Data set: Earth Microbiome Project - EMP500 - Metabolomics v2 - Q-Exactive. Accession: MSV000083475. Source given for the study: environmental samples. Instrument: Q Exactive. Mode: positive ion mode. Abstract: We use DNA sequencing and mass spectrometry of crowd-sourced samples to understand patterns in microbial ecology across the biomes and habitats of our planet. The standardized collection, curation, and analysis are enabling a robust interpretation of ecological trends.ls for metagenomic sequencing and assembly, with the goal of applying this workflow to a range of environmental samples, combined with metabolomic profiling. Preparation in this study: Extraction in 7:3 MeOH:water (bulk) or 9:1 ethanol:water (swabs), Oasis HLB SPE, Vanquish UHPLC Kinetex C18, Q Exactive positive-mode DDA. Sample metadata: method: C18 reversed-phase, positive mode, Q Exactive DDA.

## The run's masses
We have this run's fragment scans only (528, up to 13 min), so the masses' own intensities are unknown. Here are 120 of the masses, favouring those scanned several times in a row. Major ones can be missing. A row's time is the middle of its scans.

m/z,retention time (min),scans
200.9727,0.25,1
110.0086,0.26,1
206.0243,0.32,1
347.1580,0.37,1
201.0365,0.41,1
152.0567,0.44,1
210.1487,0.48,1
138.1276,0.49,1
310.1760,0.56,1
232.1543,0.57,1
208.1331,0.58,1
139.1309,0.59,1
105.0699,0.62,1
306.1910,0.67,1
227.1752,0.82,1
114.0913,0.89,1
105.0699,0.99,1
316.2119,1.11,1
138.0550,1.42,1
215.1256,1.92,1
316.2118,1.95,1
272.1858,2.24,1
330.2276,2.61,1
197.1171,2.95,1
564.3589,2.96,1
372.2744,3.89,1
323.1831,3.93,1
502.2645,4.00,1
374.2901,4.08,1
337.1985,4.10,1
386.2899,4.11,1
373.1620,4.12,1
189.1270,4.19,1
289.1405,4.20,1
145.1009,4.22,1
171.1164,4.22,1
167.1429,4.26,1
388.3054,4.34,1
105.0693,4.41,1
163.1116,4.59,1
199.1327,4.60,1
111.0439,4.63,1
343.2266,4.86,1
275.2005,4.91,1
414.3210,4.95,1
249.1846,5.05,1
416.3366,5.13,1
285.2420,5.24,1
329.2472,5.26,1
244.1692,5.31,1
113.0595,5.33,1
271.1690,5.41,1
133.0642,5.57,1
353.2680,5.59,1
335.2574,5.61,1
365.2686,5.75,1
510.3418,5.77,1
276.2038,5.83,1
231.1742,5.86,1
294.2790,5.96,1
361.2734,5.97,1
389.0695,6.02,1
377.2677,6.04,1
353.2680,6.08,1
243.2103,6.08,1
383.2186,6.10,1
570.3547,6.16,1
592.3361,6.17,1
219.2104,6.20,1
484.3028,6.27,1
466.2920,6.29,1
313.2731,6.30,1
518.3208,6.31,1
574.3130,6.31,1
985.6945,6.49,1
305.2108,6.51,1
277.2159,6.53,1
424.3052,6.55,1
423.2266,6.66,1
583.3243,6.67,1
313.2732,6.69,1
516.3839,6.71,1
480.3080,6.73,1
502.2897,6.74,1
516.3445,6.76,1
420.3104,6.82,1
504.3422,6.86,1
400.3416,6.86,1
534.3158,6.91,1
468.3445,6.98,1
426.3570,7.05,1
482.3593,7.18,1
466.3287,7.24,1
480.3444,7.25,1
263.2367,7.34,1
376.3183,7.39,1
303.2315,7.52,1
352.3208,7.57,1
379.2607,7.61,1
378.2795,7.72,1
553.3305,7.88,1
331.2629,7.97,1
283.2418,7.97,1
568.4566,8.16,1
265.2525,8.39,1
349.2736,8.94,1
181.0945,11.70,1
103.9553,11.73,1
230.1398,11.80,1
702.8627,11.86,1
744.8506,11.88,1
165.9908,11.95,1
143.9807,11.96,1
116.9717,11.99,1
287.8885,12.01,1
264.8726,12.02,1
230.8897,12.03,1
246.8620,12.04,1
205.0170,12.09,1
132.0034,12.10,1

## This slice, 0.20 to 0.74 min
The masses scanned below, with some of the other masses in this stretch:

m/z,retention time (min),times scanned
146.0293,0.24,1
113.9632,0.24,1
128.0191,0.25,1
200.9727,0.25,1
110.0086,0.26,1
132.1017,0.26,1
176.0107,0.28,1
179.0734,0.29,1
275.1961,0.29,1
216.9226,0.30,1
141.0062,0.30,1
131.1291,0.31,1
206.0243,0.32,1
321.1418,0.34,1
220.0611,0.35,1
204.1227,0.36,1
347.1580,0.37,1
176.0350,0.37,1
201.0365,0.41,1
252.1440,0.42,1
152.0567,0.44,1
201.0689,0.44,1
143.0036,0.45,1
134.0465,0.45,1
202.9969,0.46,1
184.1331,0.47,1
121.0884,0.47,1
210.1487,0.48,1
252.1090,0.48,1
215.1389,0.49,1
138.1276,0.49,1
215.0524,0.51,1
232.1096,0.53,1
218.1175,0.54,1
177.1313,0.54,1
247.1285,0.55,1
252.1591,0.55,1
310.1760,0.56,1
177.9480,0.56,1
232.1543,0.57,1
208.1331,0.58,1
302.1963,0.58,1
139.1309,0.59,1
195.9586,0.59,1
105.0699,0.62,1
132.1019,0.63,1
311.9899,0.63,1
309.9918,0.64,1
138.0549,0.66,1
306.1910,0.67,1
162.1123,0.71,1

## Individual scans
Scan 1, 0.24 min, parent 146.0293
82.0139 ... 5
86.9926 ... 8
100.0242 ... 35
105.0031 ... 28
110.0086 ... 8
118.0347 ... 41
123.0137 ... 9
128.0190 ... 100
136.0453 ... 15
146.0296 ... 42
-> Probably not a sample metabolite as such: magnesium adduct ion, MgC3H8NO4+. Confidence 0.95.

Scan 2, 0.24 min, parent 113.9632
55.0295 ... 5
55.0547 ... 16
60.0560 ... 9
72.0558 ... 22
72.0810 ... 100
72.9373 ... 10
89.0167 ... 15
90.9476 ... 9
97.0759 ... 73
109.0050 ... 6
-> Not annotated.

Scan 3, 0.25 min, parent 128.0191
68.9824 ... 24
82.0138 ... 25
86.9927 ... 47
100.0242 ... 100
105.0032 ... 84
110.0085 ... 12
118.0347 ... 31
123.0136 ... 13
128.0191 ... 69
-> Probably not a sample metabolite as such: magnesium adduct ion, MgC3H6NO3+. Confidence 0.73.

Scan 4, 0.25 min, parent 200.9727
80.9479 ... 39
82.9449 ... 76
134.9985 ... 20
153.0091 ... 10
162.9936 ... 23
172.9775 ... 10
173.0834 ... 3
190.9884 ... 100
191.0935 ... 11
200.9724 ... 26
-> Probably not a sample metabolite as such: calcium adduct ion, CaC8H3NO3+. A better scan would help confirm this. Confidence 0.91.

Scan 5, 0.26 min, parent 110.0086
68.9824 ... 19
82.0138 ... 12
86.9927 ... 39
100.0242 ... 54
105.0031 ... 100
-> Probably not a sample metabolite as such: magnesium adduct ion, MgC3H4NO2+. Confidence 0.97.

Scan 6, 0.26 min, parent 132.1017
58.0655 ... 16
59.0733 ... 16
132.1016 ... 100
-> Ion formula C6H14NO2+; adduct and structure open. Confidence 1.00.

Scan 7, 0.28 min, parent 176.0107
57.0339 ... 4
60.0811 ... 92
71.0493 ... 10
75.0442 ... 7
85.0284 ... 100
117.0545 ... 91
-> Ion formula probably C7H7KNO2+. Another ion of the same compound would help confirm this.

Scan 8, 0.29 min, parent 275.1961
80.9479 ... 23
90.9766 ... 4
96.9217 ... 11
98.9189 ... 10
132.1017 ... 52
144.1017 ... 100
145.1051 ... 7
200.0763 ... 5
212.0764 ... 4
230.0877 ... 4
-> Low-mass fragments fit 144.1017 C7H14NO2+, 132.1017 C6H14NO2+. Tentative formulas, best first: C13H27N2O4+, score 0.10.

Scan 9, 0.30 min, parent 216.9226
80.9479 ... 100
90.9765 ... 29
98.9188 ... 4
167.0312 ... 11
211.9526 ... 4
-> Probably not a sample metabolite as such: salt cluster ion, C2O2ClF3Na3+. Confidence 0.97.

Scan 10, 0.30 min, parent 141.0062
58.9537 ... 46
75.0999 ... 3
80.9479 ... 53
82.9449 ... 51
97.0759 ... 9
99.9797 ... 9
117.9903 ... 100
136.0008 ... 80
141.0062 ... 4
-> Probably not a sample metabolite as such: magnesium adduct ion, MgC4H6N2Cl+. Confidence 0.69.

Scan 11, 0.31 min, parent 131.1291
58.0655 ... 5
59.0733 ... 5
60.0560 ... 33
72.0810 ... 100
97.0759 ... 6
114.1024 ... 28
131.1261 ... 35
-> Peaks explained: 114.1024 C5H12N3+, 72.0810 C4H10N+, 58.0655 C3H8N+. Agmatine, N=C(N)NCCCCN; C5H14N4, [M+H]+. No standard was run. Confidence 0.95. Class: Organonitrogen compounds.
Ranked candidates for C5H14N4 [M+H]+: Agmatine, N=C(N)NCCCCN: 0.95; not listed: 0.05

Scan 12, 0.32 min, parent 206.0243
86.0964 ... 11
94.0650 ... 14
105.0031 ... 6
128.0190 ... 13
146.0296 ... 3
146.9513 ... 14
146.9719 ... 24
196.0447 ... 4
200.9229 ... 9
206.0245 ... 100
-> Reads as inorganic or metal-containing ion. A better scan would help confirm this. Confidence 0.76.

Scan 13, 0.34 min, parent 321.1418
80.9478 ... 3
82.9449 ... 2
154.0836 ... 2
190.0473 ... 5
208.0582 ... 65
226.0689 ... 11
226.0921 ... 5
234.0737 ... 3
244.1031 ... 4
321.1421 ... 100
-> Ion formula probably C14H22N2NaO5+. Another ion of the same compound would help confirm this. Confidence 0.68.

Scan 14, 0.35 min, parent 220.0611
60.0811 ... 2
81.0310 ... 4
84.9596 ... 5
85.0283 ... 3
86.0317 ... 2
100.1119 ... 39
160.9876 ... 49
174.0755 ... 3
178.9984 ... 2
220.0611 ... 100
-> Mass differences fit C3H9N to 160.9876. Ion formula probably C6H15NNaO4S+. Another ion of the same compound would help confirm this. Confidence 0.81.

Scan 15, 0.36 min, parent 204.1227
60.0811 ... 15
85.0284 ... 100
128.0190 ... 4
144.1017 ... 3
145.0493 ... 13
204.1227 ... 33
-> Peaks explained: 145.0493 C6H9O4+, 85.0284 C4H5O2+, 60.0811 C3H10N+. Ion formula C9H18NO4+; adduct and structure open. Confidence 1.00. Class: Carboxylic acids and derivatives.

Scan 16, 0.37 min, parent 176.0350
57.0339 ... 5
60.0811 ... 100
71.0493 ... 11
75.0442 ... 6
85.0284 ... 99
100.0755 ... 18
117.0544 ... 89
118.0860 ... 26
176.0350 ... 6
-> [M+Na]+ of C4H11NO3S; best candidate, uncertain: 2-(Dimethylamino)ethanesulfonic acid, CN(C)CCS(=O)(=O)O. Confidence 0.65. Class: Organic sulfonic acids and derivatives. Another ion of the same compound would help confirm this.

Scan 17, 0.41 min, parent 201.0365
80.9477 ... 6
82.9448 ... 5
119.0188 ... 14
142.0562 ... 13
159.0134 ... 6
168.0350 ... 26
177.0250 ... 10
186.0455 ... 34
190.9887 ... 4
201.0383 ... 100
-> No annotation.

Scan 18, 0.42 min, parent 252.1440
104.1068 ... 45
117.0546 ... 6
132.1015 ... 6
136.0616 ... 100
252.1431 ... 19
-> Ion formula probably C10H22NO6+. A better scan would help confirm this.

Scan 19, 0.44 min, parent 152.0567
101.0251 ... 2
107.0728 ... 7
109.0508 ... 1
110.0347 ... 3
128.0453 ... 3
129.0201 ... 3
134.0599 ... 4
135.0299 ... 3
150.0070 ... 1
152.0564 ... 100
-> Mass differences fit NH3 to 135.0299, HNCO to 109.0508. Fragments: 135.0299 C5H3N4O+, 110.0347 C4H4N3O+. Ion formula probably C5H6N5O+.

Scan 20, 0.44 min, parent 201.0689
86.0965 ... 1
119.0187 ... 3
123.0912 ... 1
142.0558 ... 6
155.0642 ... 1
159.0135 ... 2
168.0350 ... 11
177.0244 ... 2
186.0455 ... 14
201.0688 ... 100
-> Assigned ions: 155.0642 C7H11N2S+, 123.0912 C7H11N2+, 86.0965 C5H12N+. Likely formula C8H12N2O2S ([M+H]+, ion C8H13N2O2S+). Confidence 0.88.

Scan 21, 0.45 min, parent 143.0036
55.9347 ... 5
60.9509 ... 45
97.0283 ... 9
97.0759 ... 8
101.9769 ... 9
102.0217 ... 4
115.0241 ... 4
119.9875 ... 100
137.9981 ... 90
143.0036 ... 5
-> Low-mass fragments fit 97.0283 C5H5O2+.

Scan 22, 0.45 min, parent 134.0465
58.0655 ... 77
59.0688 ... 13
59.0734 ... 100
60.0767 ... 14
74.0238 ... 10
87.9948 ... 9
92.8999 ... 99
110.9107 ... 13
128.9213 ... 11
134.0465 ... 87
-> Ion formula probably C5H4N5+. Another ion of the same compound would help confirm this.

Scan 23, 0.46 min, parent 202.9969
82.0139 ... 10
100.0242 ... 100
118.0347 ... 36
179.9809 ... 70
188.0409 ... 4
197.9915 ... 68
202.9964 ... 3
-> Probably not a sample metabolite as such: magnesium adduct ion, MgC4H7N2O4S+. Confidence 0.50.

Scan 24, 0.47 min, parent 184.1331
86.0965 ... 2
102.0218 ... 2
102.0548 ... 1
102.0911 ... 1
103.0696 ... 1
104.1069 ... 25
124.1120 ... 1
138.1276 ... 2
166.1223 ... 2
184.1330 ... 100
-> Peaks explained: 166.1223 C10H16NO+, 138.1276 C9H16N+, 124.1120 C8H14N+, 104.1069 C5H14NO+, 102.0548 C4H8NO2+, 86.0965 C5H12N+. Ion formula C10H18NO2+; adduct and structure open. Confidence 1.00.

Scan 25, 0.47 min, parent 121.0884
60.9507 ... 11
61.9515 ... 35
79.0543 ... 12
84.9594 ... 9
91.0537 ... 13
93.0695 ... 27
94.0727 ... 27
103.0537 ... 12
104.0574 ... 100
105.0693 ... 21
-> Low-mass fragments fit 105.0693 C8H9+, 93.0695 C7H9+, 91.0537 C7H7+, 79.0543 C6H7+.

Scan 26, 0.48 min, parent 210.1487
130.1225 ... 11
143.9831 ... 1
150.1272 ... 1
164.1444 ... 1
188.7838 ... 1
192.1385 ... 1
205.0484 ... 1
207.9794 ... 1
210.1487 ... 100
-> Assigned ions: 192.1385 C12H18NO+, 150.1272 C10H16N+, 130.1225 C7H16NO+. Likely formula C12H19NO2 ([M+H]+, ion C12H20NO2+). Confidence 0.92.

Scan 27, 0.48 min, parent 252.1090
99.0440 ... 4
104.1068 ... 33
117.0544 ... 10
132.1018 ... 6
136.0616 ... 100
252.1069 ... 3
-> Assigned product ions: 136.0616 C5H6N5+, 117.0544 C5H9O3+, 99.0440 C5H7O2+. Tentative: Deoxyadenosine (C10H13N5O3, [M+H]+), Nc1ncnc2c1ncn2C1CC(O)C(CO)O1, or a close isomer. Belongs to Purine nucleosides.

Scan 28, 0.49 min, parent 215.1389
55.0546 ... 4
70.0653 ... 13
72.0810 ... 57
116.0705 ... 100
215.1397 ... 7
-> Fragment formulas: 116.0705 C5H10NO2+, 72.0810 C4H10N+, 70.0653 C4H8N+. C10H18N2O3, seen as [M+H]+. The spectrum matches Valylproline, CC(C)C(N)C(=O)N1CCCC1C(=O)O (MSI level 2). Compound class: Organic acids and derivatives > Carboxylic acids and derivatives.

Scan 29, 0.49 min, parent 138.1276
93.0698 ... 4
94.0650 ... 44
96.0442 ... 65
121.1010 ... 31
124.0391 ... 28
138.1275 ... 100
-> Mass differences fit NH3 to 121.1010. Assigned ions: 121.1010 C9H13+, 94.0650 C6H8N+, 93.0698 C7H9+. Ion formula C9H16N+; adduct and structure open.

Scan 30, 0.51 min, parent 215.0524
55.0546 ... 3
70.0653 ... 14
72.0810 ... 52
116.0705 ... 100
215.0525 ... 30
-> Unassigned.

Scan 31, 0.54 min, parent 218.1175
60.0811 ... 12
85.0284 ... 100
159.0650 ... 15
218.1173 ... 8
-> Fragments: 85.0284 C4H5O2+, 60.0811 C3H10N+. Likely formula C13H15NO2 ([M+H]+, ion C13H16NO2+). Confidence 0.77.

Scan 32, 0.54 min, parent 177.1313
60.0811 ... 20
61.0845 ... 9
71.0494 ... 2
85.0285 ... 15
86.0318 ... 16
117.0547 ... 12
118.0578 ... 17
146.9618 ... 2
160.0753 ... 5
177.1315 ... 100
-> Mass differences fit C3H9N to 118.0578. Ion formula C8H18NO3+; adduct and structure open. The selected precursor is its M+1 isotope peak. Confidence 0.98.

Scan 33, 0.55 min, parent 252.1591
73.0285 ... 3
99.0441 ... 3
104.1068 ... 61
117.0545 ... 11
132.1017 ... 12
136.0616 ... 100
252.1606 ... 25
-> Likely formula C14H22NO3 ([M]+, ion C14H22NO3+).

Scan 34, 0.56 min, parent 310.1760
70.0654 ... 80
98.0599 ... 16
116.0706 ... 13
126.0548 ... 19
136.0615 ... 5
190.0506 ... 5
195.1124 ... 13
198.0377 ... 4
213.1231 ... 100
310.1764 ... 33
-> Peaks explained: 213.1231 C10H17N2O3+, 195.1124 C10H15N2O2+, 126.0548 C6H8NO2+, 116.0706 C5H10NO2+, 98.0599 C5H8NO+, 70.0654 C4H8N+. Likely Pro-Pro-Pro, O=C(O)C1CCCN1C(=O)C1CCCN1C(=O)C1CCCN1 or a close isomer (C15H23N3O4, [M+H]+). Confidence 0.78. Class: Polypeptides.

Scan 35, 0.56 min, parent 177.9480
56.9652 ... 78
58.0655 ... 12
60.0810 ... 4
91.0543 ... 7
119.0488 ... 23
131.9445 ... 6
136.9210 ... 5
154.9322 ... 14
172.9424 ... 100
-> Reads as inorganic or metal-containing ion. Confidence 0.80.

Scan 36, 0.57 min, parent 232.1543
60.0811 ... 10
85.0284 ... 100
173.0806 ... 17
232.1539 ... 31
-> Assigned ions: 173.0806 C8H13O4+, 85.0284 C4H5O2+, 60.0811 C3H10N+. Ion formula C11H22NO4+; adduct and structure open. Confidence 1.00. Class: Fatty Acyls.

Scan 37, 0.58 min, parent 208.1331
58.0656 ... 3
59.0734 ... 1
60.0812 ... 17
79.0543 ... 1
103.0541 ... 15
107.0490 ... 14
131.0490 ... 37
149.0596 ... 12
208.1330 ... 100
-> Assigned product ions: 149.0596 C9H9O2+, 131.0490 C9H7O+, 107.0490 C7H7O+, 103.0541 C8H7+, 60.0812 C3H10N+, 58.0656 C3H8N+. Ion formula C12H18NO2+; adduct and structure open. Confidence 1.00.

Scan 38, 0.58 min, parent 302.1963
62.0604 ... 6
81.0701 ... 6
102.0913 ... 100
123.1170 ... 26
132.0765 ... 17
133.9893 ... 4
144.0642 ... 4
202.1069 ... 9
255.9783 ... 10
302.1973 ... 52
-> Peaks explained: 123.1170 C9H15+, 102.0913 C5H12NO+. [M+H]+ of C15H27NO5; best candidate, uncertain: CC1(C)CC(OC(=O)CCC(=O)O)CC(C)(C)N1CCO. Confidence 0.51.
Ranked candidates for C15H27NO5 [M+H]+: CC1(C)CC(OC(=O)CCC(=O)O)CC(C)(C)N1CCO: 0.51; not listed: 0.49

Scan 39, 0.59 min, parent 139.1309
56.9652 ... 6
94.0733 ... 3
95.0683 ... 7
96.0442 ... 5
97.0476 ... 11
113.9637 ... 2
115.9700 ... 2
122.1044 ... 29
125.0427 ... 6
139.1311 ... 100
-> Mass differences fit NH3 to 122.1044. Ion formula C9H16N+; adduct and structure open. The selected precursor is its M+1 isotope peak.

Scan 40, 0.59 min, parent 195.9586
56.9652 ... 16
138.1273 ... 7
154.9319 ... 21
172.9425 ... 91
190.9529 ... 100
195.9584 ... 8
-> Reads as inorganic or metal-containing ion. Confidence 0.80.

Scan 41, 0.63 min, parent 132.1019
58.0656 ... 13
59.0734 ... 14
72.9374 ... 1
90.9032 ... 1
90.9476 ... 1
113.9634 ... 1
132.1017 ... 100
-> Ion formula C6H14NO2+; adduct and structure open. Confidence 1.00.
Ranked candidates: Alanine betaine, CC(C(=O)[O-])[N+](C)(C)C as [M+H]+: 0.37; Beta-alanine betaine, C[N+](C)(C)CCC(=O)[O-] as [M+H]+: 0.05; (3-hydroxy-2-oxopropyl)-trimethylazanium, C[N+](C)(C)CC(=O)CO as [M]+: 0.05; (1-hydroxy-2-oxopropyl)-trimethylazanium, CC(=O)C(O)[N+](C)(C)C as [M]+: 0.04; not listed: 0.49

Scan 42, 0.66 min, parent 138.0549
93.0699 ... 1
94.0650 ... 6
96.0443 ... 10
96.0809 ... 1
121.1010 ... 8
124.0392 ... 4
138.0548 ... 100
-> Fragments: 124.0392 C6H6NO2+, 96.0443 C5H6NO+, 94.0650 C6H8N+. Ion formula C7H8NO2+; adduct and structure open. Confidence 1.00. Class: Pyridines and derivatives.

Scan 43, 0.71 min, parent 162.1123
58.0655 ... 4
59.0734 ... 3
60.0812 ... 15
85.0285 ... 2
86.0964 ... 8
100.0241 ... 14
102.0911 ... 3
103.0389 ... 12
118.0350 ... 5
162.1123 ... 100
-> Assigned product ions: 103.0389 C4H7O3+, 60.0812 C3H10N+. Ion formula C7H16NO3+; adduct and structure open. Confidence 0.98.
Ranked candidates for C7H16NO3 [M]+: C[N+](C)(C)CC(=O)OCCO (in silico): 0.09; (1-carboxy-2-hydroxypropyl)-trimethylazanium, CC(O)C(C(=O)O)[N+](C)(C)C: 0.08; Carnitine, C[N+](C)(C)CC(O)CC(=O)O: 0.06; C[N+](C)(C)CC(O)C(=O)CO (in silico): 0.05; (2-hydroxy-3-methoxy-3-oxopropyl)-trimethylazanium, COC(=O)C(O)C[N+](C)(C)C: 0.04; not listed: 0.68

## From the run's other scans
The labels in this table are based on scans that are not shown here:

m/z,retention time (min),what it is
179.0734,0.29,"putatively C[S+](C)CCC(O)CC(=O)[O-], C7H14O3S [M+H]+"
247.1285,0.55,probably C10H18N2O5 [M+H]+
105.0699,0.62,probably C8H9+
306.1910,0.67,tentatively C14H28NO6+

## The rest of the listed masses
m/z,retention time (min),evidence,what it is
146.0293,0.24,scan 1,probably a magnesium adduct ion
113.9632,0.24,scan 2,not assigned
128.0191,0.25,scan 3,probably a magnesium adduct ion
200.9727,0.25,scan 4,probably a calcium adduct ion
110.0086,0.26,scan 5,probably a magnesium adduct ion
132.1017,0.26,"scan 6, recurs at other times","C6H14NO2+ (perhaps background, or a peak's tail)"
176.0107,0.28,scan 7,tentatively C7H7KNO2+
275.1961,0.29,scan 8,not assigned
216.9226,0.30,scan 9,probably a salt cluster ion
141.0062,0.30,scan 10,probably a magnesium adduct ion
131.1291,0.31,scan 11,"Agmatine, C5H14N4 [M+H]+"
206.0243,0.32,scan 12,probably an inorganic or metal-containing ion
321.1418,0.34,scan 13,tentatively C14H22N2NaO5+
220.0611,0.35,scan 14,tentatively C6H15NNaO4S+
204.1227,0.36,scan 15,C9H18NO4+
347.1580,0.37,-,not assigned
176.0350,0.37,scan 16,"tentatively 2-(Dimethylamino)ethanesulfonic acid, C4H11NO3S [M+Na]+, usually a lab contaminant"
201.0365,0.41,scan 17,not assigned
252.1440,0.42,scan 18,tentatively C10H22NO6+
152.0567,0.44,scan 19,tentatively C5H6N5O+
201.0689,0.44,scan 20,probably C8H12N2O2S [M+H]+
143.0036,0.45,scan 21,not assigned
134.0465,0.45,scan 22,tentatively C5H4N5+
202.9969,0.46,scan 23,probably a magnesium adduct ion
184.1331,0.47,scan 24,C10H18NO2+
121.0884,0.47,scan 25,not assigned
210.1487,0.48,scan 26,probably C12H19NO2 [M+H]+
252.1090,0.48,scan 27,"tentatively Deoxyadenosine or an isomer, C10H13N5O3 [M+H]+"
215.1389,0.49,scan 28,"putatively Valylproline, C10H18N2O3 [M+H]+"
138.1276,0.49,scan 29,probably C9H16N+
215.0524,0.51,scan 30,not assigned
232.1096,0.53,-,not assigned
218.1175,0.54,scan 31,probably C13H15NO2 [M+H]+
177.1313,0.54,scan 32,perhaps an isotope peak of C8H18NO3+
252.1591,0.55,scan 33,probably C14H22NO3 [M]+
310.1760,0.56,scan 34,"likely Pro-Pro-Pro or an isomer, C15H23N3O4 [M+H]+"
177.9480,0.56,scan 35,probably an inorganic or metal-containing ion
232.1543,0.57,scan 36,C11H22NO4+
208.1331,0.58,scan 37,C12H18NO2+
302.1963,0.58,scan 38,"tentatively CC1(C)CC(OC(=O)CCC(=O)O)CC(C)(C)N1CCO, C15H27NO5 [M+H]+, usually a lab contaminant"
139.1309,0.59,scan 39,perhaps an isotope peak of C9H16N+
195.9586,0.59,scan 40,probably an inorganic or metal-containing ion
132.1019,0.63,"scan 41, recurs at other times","C6H14NO2+ (perhaps background, or a peak's tail)"
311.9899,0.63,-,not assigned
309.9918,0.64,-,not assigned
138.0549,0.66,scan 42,C7H8NO2+
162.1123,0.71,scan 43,C7H16NO3+